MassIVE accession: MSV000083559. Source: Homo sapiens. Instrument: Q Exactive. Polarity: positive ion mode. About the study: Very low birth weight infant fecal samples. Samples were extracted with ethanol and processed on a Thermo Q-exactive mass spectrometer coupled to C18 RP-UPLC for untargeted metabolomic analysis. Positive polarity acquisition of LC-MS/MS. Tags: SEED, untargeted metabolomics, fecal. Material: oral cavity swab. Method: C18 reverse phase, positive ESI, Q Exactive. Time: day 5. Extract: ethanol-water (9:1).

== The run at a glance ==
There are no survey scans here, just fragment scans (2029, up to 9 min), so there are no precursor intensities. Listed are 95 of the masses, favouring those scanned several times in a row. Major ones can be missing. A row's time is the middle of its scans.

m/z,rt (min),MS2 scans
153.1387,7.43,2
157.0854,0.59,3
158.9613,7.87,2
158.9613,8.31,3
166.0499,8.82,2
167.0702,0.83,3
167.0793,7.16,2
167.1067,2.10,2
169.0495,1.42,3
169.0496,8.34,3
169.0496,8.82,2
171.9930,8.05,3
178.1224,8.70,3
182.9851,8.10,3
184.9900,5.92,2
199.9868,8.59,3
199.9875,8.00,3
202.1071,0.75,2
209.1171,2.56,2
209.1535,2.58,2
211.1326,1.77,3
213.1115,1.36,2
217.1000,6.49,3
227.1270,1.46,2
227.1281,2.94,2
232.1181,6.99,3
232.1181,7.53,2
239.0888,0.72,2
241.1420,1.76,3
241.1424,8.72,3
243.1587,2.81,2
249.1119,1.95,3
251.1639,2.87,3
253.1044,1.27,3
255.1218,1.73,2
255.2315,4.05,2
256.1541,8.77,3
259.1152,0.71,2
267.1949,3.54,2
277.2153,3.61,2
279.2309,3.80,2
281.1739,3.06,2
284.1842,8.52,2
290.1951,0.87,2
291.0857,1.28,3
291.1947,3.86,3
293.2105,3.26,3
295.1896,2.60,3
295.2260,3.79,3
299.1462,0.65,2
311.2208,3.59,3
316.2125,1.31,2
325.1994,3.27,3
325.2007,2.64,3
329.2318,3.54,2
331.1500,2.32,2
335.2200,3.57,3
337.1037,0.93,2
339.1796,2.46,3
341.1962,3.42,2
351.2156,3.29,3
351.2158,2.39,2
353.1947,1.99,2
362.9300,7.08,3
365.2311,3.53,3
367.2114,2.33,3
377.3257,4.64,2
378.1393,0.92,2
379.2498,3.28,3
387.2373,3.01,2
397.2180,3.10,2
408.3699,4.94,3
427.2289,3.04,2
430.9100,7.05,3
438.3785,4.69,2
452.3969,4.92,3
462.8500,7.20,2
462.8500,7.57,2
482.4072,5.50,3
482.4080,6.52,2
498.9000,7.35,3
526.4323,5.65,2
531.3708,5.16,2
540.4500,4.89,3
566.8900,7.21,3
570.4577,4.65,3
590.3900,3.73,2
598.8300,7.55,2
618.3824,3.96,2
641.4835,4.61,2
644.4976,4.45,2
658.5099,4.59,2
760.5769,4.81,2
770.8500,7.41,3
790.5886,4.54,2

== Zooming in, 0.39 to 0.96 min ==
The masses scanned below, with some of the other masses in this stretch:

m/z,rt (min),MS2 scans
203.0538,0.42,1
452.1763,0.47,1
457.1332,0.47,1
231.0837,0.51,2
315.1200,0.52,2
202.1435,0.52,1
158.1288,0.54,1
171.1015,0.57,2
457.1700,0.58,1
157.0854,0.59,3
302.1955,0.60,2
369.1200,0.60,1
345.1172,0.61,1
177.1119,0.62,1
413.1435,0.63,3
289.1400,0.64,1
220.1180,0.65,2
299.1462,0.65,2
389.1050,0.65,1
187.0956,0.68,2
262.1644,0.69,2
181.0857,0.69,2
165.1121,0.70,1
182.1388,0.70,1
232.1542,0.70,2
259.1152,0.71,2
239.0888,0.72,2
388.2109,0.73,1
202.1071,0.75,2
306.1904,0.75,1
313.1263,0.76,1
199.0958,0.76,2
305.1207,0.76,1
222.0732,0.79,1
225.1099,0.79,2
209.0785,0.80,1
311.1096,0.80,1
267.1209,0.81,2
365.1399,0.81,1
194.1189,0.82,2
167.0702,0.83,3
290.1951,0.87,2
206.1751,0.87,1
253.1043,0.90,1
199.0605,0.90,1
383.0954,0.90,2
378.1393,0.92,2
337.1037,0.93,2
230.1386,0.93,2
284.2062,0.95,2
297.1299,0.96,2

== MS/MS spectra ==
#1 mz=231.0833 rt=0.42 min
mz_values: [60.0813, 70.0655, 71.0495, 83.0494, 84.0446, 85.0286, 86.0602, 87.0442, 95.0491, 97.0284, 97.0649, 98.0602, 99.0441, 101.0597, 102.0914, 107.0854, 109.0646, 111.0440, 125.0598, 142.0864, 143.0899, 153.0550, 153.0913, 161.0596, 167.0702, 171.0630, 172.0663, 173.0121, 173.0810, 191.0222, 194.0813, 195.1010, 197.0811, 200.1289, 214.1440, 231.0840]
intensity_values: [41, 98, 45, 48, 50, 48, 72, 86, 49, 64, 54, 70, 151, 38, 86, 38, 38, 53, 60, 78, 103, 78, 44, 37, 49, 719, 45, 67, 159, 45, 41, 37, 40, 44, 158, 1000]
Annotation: Mass differences fit C2H4O2 to 171.0630. By mass alone: 107.0854 C8H11+, 87.0442 C4H7O2+. No formula scored well. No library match.

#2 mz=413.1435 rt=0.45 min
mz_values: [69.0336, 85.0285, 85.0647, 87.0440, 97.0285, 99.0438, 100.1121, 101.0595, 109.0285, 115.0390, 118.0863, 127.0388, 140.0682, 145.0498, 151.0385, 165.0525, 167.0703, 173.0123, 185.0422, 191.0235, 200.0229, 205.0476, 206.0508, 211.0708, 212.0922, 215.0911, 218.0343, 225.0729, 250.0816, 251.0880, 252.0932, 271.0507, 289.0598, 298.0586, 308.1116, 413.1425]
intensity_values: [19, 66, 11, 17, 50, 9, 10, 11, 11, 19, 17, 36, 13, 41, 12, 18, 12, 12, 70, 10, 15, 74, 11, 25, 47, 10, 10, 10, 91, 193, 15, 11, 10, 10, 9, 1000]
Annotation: Ion C17H26NaO10+, likely [M+Na]+ of C17H26O10; structure open. A better scan would help confirm this.
Peak assignments:
- m/z 69.0336 C4H5O+
- m/z 85.0285 C4H5O2+
- m/z 85.0647 C5H9O+
- m/z 87.0440 C4H7O2+
- m/z 97.0285 C5H5O2+
- m/z 99.0438 C5H7O2+
- m/z 101.0595 C5H9O2+
- m/z 109.0285 C6H5O2+
- m/z 115.0390 C5H7O3+
- m/z 127.0388 C6H7O3+
- m/z 145.0498 C6H9O4+
- m/z 151.0385 C8H7O3+
- m/z 165.0525 C7H10NaO3+
- m/z 167.0703 C9H11O3+
- m/z 185.0422 C6H10NaO5+
- m/z 205.0476 C9H10NaO4+
- m/z 215.0911 C10H15O5+
- m/z 225.0729 C9H14NaO5+
- m/z 250.0816 C11H15NaO5+•
- m/z 251.0880 C11H16NaO5+
- m/z 413.1425 C17H26NaO10+ (precursor)
Ranked candidates for C17H26O10 [M+Na]+:
- COc1cc(CC(O)CO)cc(OC)c1OC1OC(CO)C(O)C(O)C1O: 0.39
- something else: 0.61

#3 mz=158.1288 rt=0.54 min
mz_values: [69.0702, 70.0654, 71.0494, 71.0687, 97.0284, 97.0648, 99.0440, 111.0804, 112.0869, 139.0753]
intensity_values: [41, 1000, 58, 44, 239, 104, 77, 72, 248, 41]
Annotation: Best ion formula, uncertain: C7H16N3O+. This ion alone may not settle the call.
Peak assignments:
- m/z 69.0702 C5H9+ (C2H7N3O lost)
- m/z 70.0654 C4H8N+ (C3H8N2O lost)
- m/z 71.0494 C4H7O+ (C3H9N3 lost)
- m/z 97.0648 C6H9O+ (CH7N3 lost)
- m/z 112.0869 C5H10N3+ (C2H6O lost)

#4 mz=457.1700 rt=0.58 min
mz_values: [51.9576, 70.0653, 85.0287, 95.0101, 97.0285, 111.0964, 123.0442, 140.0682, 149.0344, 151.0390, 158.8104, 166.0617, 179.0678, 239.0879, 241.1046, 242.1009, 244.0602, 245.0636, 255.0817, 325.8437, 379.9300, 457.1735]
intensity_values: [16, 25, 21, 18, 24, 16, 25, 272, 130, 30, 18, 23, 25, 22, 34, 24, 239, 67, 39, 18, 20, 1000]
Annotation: By mass alone: 85.0287 C4H5O2+, 70.0653 C4H8N+. No formula scored well. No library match.

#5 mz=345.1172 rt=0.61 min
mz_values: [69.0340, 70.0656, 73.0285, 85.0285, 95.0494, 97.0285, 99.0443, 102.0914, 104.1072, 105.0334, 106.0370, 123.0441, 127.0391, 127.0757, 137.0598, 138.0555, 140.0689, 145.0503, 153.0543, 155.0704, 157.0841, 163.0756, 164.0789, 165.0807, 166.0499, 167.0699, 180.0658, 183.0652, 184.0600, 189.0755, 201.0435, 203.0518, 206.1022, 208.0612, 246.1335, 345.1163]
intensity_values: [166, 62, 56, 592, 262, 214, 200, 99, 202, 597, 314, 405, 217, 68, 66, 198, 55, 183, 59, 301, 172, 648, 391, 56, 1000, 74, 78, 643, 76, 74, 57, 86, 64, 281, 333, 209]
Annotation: Mass differences fit C6H10O5 to 183.0652. By mass alone: 138.0555 C7H8NO2+, 104.1072 C5H14NO+, 85.0285 C4H5O2+, 73.0285 C3H5O2+, 70.0656 C4H8N+, 69.0340 C4H5O+. Often a marker: 104.1072 (choline); isomers are possible. No formula scored well. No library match.

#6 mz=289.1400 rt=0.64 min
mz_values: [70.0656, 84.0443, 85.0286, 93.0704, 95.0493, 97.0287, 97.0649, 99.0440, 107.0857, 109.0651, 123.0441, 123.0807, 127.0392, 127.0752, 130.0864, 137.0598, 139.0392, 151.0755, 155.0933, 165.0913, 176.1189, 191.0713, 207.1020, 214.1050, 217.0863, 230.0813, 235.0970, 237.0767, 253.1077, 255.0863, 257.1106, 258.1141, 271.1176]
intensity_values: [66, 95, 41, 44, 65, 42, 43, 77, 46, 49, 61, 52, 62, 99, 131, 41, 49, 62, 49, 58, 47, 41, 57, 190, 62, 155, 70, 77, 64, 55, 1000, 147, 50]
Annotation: By mass alone: 84.0443 C4H6NO+, 70.0656 C4H8N+. No formula scored well. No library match.

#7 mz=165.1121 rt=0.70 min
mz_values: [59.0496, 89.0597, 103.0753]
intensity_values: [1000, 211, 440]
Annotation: [M+H]+ of C7H16O4, probably Triethylene glycol monomethyl ether, COCCOCCOCCO. Class: Organooxygen compounds.
Peak assignments:
- m/z 59.0496 C3H7O+
- m/z 89.0597 C4H9O2+ (C3H8O2 lost)
- m/z 103.0753 C5H11O2+ (C2H6O2 lost)
Ranked candidates for C7H16O4 [M+H]+:
- Triethylene glycol monomethyl ether, COCCOCCOCCO: 0.75
- something else: 0.25

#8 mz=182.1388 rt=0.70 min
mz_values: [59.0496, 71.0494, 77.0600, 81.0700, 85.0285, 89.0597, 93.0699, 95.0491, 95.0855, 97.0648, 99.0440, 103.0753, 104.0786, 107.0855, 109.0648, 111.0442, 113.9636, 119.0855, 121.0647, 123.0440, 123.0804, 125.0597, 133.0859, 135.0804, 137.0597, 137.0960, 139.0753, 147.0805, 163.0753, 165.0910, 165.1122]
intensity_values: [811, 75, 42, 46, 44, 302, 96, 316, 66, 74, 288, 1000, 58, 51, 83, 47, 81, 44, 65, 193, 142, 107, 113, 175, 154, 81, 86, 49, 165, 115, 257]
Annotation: Elutes with scan 7, and together they fit one molecule, C7H16O4, as [M+H]+ there and [M+NH4]+ here. [M+NH4]+ of C7H16O4; best candidate, uncertain: Triethylene glycol monomethyl ether, COCCOCCOCCO.
Peak assignments:
- m/z 59.0496 C3H7O+
- m/z 71.0494 C4H7O+
- m/z 77.0600 C3H9O2+
- m/z 81.0700 C6H9+
- m/z 85.0285 C4H5O2+
- m/z 89.0597 C4H9O2+
- m/z 93.0699 C7H9+
- m/z 95.0491 C6H7O+
- m/z 97.0648 C6H9O+
- m/z 99.0440 C5H7O2+
- m/z 103.0753 C5H11O2+
- m/z 133.0859 C6H13O3+
- m/z 165.1122 C7H17O4+ (NH3 lost)
Ranked candidates for C7H16O4 [M+NH4]+:
- Triethylene glycol monomethyl ether, COCCOCCOCCO: 0.62
- something else: 0.38

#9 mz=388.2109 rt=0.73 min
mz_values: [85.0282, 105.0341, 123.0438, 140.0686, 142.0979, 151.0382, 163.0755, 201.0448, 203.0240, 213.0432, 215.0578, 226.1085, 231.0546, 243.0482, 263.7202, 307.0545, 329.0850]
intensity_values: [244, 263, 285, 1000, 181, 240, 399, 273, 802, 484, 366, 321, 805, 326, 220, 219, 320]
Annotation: Best ion formula, uncertain: C22H30NO5+. A better scan would help confirm this.

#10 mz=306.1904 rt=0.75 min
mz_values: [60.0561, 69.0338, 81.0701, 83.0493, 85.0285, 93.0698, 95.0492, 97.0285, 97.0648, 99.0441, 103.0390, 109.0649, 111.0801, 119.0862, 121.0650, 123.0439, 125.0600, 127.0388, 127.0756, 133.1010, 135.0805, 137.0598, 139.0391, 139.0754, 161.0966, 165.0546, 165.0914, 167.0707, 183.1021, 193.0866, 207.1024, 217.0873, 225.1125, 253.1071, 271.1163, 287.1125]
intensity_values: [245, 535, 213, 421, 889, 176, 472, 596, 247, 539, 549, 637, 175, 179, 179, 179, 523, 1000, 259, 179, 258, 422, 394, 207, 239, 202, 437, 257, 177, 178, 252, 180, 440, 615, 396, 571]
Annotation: Best ion formula, uncertain: C14H28NO6+. A better scan would help confirm this.
Peak assignments:
- m/z 69.0338 C4H5O+
- m/z 81.0701 C6H9+
- m/z 83.0493 C5H7O+
- m/z 85.0285 C4H5O2+
- m/z 93.0698 C7H9+
- m/z 95.0492 C6H7O+
- m/z 97.0285 C5H5O2+
- m/z 97.0648 C6H9O+
- m/z 99.0441 C5H7O2+
- m/z 103.0390 C4H7O3+
- m/z 109.0649 C7H9O+
- m/z 111.0801 C7H11O+
- m/z 119.0862 C9H11+
- m/z 121.0650 C8H9O+
- m/z 123.0439 C7H7O2+
- m/z 125.0600 C7H9O2+
- m/z 127.0388 C6H7O3+
- m/z 127.0756 C7H11O2+
- m/z 133.1010 C10H13+
- m/z 137.0598 C8H9O2+
- m/z 139.0391 C7H7O3+
- m/z 139.0754 C8H11O2+
- m/z 161.0966 C11H13O+
- m/z 165.0546 C9H9O3+
- m/z 165.0914 C10H13O2+
- m/z 167.0707 C9H11O3+
- m/z 193.0866 C11H13O3+
- m/z 207.1024 C12H15O3+
- m/z 225.1125 C12H17O4+

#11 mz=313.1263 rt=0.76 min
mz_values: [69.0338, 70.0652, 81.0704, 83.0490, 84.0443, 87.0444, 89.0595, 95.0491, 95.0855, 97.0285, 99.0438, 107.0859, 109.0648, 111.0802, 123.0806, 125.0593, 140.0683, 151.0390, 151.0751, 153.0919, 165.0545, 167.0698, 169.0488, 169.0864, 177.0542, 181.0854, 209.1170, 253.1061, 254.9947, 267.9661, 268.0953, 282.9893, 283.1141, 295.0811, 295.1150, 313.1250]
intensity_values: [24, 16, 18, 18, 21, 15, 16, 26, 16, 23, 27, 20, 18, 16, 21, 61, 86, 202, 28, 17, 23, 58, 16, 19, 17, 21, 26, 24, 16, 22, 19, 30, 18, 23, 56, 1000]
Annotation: Best ion formula, uncertain: C13H22NaO7+. A better scan would help confirm this.
Peak assignments:
- m/z 69.0338 C4H5O+
- m/z 81.0704 C6H9+
- m/z 83.0490 C5H7O+
- m/z 87.0444 C4H7O2+
- m/z 89.0595 C4H9O2+
- m/z 95.0491 C6H7O+
- m/z 95.0855 C7H11+
- m/z 97.0285 C5H5O2+
- m/z 99.0438 C5H7O2+
- m/z 107.0859 C8H11+
- m/z 109.0648 C7H9O+
- m/z 111.0802 C7H11O+
- m/z 125.0593 C7H9O2+
- m/z 151.0390 C8H7O3+
- m/z 151.0751 C9H11O2+
- m/z 153.0919 C9H13O2+
- m/z 165.0545 C9H9O3+
- m/z 167.0698 C9H11O3+
- m/z 169.0488 C8H9O4+
- m/z 169.0864 C9H13O3+
- m/z 177.0542 C10H9O3+
- m/z 181.0854 C10H13O3+
- m/z 209.1170 C12H17O3+
- m/z 283.1141 C12H20NaO6+ (CH2O lost)
- m/z 295.1150 C13H20NaO6+ (H2O lost)
- m/z 313.1250 C13H22NaO7+ (precursor)

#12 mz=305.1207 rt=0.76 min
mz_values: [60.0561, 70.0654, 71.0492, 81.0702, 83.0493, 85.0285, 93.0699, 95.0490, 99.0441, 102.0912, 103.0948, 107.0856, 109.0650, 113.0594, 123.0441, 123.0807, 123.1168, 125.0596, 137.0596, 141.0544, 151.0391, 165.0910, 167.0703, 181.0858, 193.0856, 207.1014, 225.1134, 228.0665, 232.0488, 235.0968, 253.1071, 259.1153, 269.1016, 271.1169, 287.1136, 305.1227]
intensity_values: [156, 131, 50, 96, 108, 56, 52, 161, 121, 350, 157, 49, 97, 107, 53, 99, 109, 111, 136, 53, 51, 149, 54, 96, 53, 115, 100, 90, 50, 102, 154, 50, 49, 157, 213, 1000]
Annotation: Mass differences fit CH2O2 to 259.1153. By mass alone: 123.1168 C9H15+, 107.0856 C8H11+, 93.0699 C7H9+, 85.0285 C4H5O2+, 81.0702 C6H9+, 70.0654 C4H8N+. Often a marker: 70.0654 (proline immonium); isomers are possible. No formula scored well. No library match.

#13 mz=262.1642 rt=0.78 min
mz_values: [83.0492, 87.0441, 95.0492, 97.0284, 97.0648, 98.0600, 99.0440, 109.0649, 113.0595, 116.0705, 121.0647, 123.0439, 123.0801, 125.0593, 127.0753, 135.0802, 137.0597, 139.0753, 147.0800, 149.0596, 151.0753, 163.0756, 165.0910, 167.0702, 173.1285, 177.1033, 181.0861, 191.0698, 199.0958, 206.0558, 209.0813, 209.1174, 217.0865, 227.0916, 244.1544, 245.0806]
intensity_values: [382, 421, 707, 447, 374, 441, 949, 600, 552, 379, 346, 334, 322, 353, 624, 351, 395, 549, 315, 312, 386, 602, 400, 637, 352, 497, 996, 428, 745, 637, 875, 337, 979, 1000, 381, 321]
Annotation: Best ion formula, uncertain: C12H24NO5+.
Peak assignments:
- m/z 83.0492 C5H7O+
- m/z 87.0441 C4H7O2+
- m/z 95.0492 C6H7O+
- m/z 97.0284 C5H5O2+
- m/z 97.0648 C6H9O+
- m/z 99.0440 C5H7O2+
- m/z 109.0649 C7H9O+
- m/z 113.0595 C6H9O2+
- m/z 121.0647 C8H9O+
- m/z 123.0439 C7H7O2+
- m/z 125.0593 C7H9O2+
- m/z 127.0753 C7H11O2+
- m/z 137.0597 C8H9O2+
- m/z 139.0753 C8H11O2+
- m/z 147.0800 C10H11O+
- m/z 149.0596 C9H9O2+
- m/z 151.0753 C9H11O2+
- m/z 163.0756 C10H11O2+
- m/z 165.0910 C10H13O2+
- m/z 167.0702 C9H11O3+
- m/z 181.0861 C10H13O3+
- m/z 199.0958 C10H15O4+
- m/z 209.1174 C12H17O3+ (2 H2O + NH3 lost)
- m/z 244.1544 C12H22NO4+ (H2O lost)

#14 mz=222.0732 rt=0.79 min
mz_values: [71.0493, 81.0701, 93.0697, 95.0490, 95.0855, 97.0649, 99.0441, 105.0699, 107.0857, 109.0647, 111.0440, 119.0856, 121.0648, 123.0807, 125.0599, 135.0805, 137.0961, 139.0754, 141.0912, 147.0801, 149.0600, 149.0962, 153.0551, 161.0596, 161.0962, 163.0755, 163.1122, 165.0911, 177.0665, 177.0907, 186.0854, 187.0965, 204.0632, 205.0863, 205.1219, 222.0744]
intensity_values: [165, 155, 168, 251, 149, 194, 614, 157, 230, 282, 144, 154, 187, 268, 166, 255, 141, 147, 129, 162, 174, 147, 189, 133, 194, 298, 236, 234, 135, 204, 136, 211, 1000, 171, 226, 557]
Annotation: Ion C9H13NNaO4+, likely [M+Na]+ of C9H13NO4; structure open. A better scan would help confirm this.
Peak assignments:
- m/z 71.0493 C4H7O+
- m/z 81.0701 C6H9+
- m/z 93.0697 C7H9+
- m/z 95.0490 C6H7O+
- m/z 95.0855 C7H11+
- m/z 97.0649 C6H9O+
- m/z 99.0441 C5H7O2+
- m/z 105.0699 C8H9+
- m/z 107.0857 C8H11+
- m/z 109.0647 C7H9O+
- m/z 111.0440 C6H7O2+
- m/z 119.0856 C9H11+
- m/z 121.0648 C8H9O+
- m/z 125.0599 C7H9O2+ (C2H4NNaO2 lost)
- m/z 139.0754 C8H11O2+ (CH2NNaO2 lost)
- m/z 141.0912 C8H13O2+ (CNNaO2 lost)
- m/z 149.0600 C9H9O2+
- m/z 153.0551 C8H9O3+ (CH4NNaO lost)
- m/z 204.0632 C9H11NNaO3+ (H2O lost)
- m/z 222.0744 C9H13NNaO4+ (precursor)

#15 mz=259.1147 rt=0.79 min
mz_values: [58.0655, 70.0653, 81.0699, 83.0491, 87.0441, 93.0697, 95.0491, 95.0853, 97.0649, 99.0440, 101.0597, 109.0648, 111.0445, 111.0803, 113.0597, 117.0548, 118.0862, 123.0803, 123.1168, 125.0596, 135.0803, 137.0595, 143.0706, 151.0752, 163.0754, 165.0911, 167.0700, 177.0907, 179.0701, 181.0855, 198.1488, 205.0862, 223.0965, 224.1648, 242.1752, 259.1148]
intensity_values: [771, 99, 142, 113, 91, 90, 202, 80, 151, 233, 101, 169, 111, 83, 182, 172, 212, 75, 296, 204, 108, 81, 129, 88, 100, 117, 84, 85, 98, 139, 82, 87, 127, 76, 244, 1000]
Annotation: By mass alone: 118.0862 C5H12NO2+, 117.0548 C5H9O3+, 95.0853 C7H11+, 93.0697 C7H9+, 87.0441 C4H7O2+, 81.0699 C6H9+, 58.0655 C3H8N+. No formula scored well. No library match.

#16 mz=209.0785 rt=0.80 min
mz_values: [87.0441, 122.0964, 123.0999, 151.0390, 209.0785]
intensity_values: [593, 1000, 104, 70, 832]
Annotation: Best ion formula, uncertain: C9H14NaO4+. This ion alone may not settle the call.

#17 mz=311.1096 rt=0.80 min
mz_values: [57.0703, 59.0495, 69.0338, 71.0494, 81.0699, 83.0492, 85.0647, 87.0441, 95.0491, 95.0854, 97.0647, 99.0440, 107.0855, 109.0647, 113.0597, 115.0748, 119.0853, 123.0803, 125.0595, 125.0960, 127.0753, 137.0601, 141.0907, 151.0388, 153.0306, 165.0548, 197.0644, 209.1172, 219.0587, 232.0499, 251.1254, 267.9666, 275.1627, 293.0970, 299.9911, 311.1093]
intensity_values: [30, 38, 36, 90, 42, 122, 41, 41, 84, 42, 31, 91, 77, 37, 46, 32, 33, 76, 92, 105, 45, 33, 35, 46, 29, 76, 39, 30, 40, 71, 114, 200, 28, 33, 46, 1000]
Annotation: Best ion formula, uncertain: C13H20NaO7+. This ion alone may not settle the call.
Peak assignments:
- m/z 57.0703 C4H9+
- m/z 59.0495 C3H7O+
- m/z 69.0338 C4H5O+
- m/z 71.0494 C4H7O+
- m/z 81.0699 C6H9+
- m/z 83.0492 C5H7O+
- m/z 85.0647 C5H9O+
- m/z 87.0441 C4H7O2+
- m/z 95.0491 C6H7O+
- m/z 95.0854 C7H11+
- m/z 97.0647 C6H9O+
- m/z 99.0440 C5H7O2+
- m/z 107.0855 C8H11+
- m/z 109.0647 C7H9O+
- m/z 113.0597 C6H9O2+
- m/z 115.0748 C6H11O2+
- m/z 119.0853 C9H11+
- m/z 125.0595 C7H9O2+
- m/z 127.0753 C7H11O2+
- m/z 137.0601 C8H9O2+
- m/z 141.0907 C8H13O2+
- m/z 151.0388 C8H7O3+
- m/z 165.0548 C9H9O3+
- m/z 197.0644 C6H13O7+
- m/z 209.1172 C12H17O3+
- m/z 311.1093 C13H20NaO7+ (precursor)

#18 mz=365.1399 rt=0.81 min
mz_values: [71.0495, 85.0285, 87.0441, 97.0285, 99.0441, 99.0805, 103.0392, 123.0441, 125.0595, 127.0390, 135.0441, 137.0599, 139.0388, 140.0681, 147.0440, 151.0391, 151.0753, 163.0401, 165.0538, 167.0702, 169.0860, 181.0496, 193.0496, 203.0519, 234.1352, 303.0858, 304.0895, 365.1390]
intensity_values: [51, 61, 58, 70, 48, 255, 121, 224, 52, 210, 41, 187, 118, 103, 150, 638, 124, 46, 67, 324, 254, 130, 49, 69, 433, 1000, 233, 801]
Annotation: By mass alone: 103.0392 C4H7O3+, 87.0441 C4H7O2+, 85.0285 C4H5O2+. No formula scored well. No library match.

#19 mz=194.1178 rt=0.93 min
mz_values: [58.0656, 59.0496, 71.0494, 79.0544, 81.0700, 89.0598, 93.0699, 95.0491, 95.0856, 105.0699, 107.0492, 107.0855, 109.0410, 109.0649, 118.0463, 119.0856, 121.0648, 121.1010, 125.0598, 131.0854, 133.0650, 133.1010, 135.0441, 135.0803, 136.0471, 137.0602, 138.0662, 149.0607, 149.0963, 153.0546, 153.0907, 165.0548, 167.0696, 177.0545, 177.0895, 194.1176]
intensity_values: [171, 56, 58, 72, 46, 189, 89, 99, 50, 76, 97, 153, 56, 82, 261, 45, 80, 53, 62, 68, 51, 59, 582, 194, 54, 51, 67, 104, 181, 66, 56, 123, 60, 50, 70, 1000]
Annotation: Ion C11H16NO2+, likely [M+H]+ of C11H15NO2; structure open.
Peak assignments:
- m/z 58.0656 C3H8N+
- m/z 59.0496 C3H7O+
- m/z 71.0494 C4H7O+
- m/z 79.0544 C6H7+
- m/z 81.0700 C6H9+
- m/z 93.0699 C7H9+
- m/z 95.0491 C6H7O+ (C5H9NO lost)
- m/z 95.0856 C7H11+ (C4H5NO2 lost)
- m/z 105.0699 C8H9+ (C3H7NO2 lost)
- m/z 107.0492 C7H7O+ (C4H9NO lost)
- m/z 107.0855 C8H11+ (C3H5NO2 lost)
- m/z 109.0649 C7H9O+ (C4H7NO lost)
- m/z 119.0856 C9H11+ (C2H5NO2 lost)
- m/z 121.0648 C8H9O+ (C3H7NO lost)
- m/z 125.0598 C7H9O2+ (C4H7N lost)
- m/z 131.0854 C10H11+ (CH5NO2 lost)
- m/z 133.0650 C9H9O+ (C2H7NO lost)
- m/z 133.1010 C10H13+ (CH3NO2 lost)
- m/z 135.0441 C8H7O2+ (C3H9N lost)
- m/z 137.0602 C8H9O2+ (C3H7N lost)
- m/z 149.0607 C9H9O2+ (C2H7N lost)
- m/z 149.0963 C10H13O+ (CH3NO lost)
- m/z 153.0907 C9H13O2+ (C2H3N lost)
- m/z 194.1176 C11H16NO2+ (precursor)

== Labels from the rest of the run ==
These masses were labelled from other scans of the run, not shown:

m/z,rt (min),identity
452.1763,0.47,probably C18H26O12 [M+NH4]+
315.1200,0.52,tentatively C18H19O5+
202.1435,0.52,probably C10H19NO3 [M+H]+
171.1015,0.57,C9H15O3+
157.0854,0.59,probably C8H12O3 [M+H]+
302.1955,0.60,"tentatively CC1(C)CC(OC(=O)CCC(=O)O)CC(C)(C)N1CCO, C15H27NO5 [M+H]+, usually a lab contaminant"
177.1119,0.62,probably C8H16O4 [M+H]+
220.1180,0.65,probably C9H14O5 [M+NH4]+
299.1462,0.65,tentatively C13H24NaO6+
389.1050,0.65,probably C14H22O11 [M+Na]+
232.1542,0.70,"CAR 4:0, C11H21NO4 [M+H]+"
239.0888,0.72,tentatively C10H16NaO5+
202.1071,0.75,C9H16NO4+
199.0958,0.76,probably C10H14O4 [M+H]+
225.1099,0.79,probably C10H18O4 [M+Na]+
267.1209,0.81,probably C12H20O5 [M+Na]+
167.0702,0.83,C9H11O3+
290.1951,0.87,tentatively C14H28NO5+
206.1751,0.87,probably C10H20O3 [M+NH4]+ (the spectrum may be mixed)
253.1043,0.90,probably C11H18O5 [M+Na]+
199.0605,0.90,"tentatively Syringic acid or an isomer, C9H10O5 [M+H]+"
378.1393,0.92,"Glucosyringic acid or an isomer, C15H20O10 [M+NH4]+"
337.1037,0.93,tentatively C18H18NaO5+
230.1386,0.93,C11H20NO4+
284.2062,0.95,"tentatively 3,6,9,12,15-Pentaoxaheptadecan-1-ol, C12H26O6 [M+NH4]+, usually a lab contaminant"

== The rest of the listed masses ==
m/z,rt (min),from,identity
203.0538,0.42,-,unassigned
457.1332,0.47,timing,probably [M+Na]+ of the molecule that gives 452.1763 (C18H26O12)
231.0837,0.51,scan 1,unassigned
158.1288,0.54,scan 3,tentatively C7H16N3O+
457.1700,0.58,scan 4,unassigned
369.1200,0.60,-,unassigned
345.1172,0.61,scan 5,unassigned
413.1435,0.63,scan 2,probably C17H26O10 [M+Na]+
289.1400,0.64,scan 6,unassigned
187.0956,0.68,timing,"probably [M+Na]+ of the molecule that gives 165.1121 (likely Triethylene glycol monomethyl ether), usually a lab contaminant"
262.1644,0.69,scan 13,tentatively C12H24NO5+
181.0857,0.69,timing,probably [M+H-H2O]+ of the molecule that gives 199.0958 (C10H14O4)
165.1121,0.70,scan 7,"likely Triethylene glycol monomethyl ether, C7H16O4 [M+H]+, usually a lab contaminant"
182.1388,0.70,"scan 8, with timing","probably [M+NH4]+ of the molecule that gives 165.1121 (likely Triethylene glycol monomethyl ether), usually a lab contaminant"
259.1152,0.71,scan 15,unassigned
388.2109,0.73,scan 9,tentatively C22H30NO5+
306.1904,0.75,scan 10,tentatively C14H28NO6+
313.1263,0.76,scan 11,tentatively C13H22NaO7+
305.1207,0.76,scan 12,unassigned
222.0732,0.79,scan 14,probably C9H13NO4 [M+Na]+
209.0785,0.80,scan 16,tentatively C9H14NaO4+
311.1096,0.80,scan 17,tentatively C13H20NaO7+
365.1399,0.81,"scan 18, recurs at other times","unassigned (perhaps background, or a peak's tail)"
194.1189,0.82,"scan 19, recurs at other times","probably C11H15NO2 [M+H]+ (perhaps background, or a peak's tail)"
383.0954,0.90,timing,probably [M+Na]+ of the molecule that gives 378.1393 (Glucosyringic acid or an isomer)
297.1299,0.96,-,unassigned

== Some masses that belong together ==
- At 0.47 min, 2 masses probably come from one molecule, C18H26O12: 452.1763 [M+NH4]+ and 457.1332 [M+Na]+.
- At 0.70 min, 3 masses probably come from one molecule, likely Triethylene glycol monomethyl ether (C7H16O4), usually a lab contaminant: 165.1121 [M+H]+, 187.0956 [M+Na]+ and 182.1388 [M+NH4]+.
- At 0.76 min, 2 masses probably come from one molecule, C10H14O4: 199.0958 [M+H]+ and 181.0857 [M+H-H2O]+.
- At 0.92 min, 2 masses probably come from one molecule, Glucosyringic acid or an isomer (C15H20O10): 378.1393 [M+NH4]+ and 383.0954 [M+Na]+.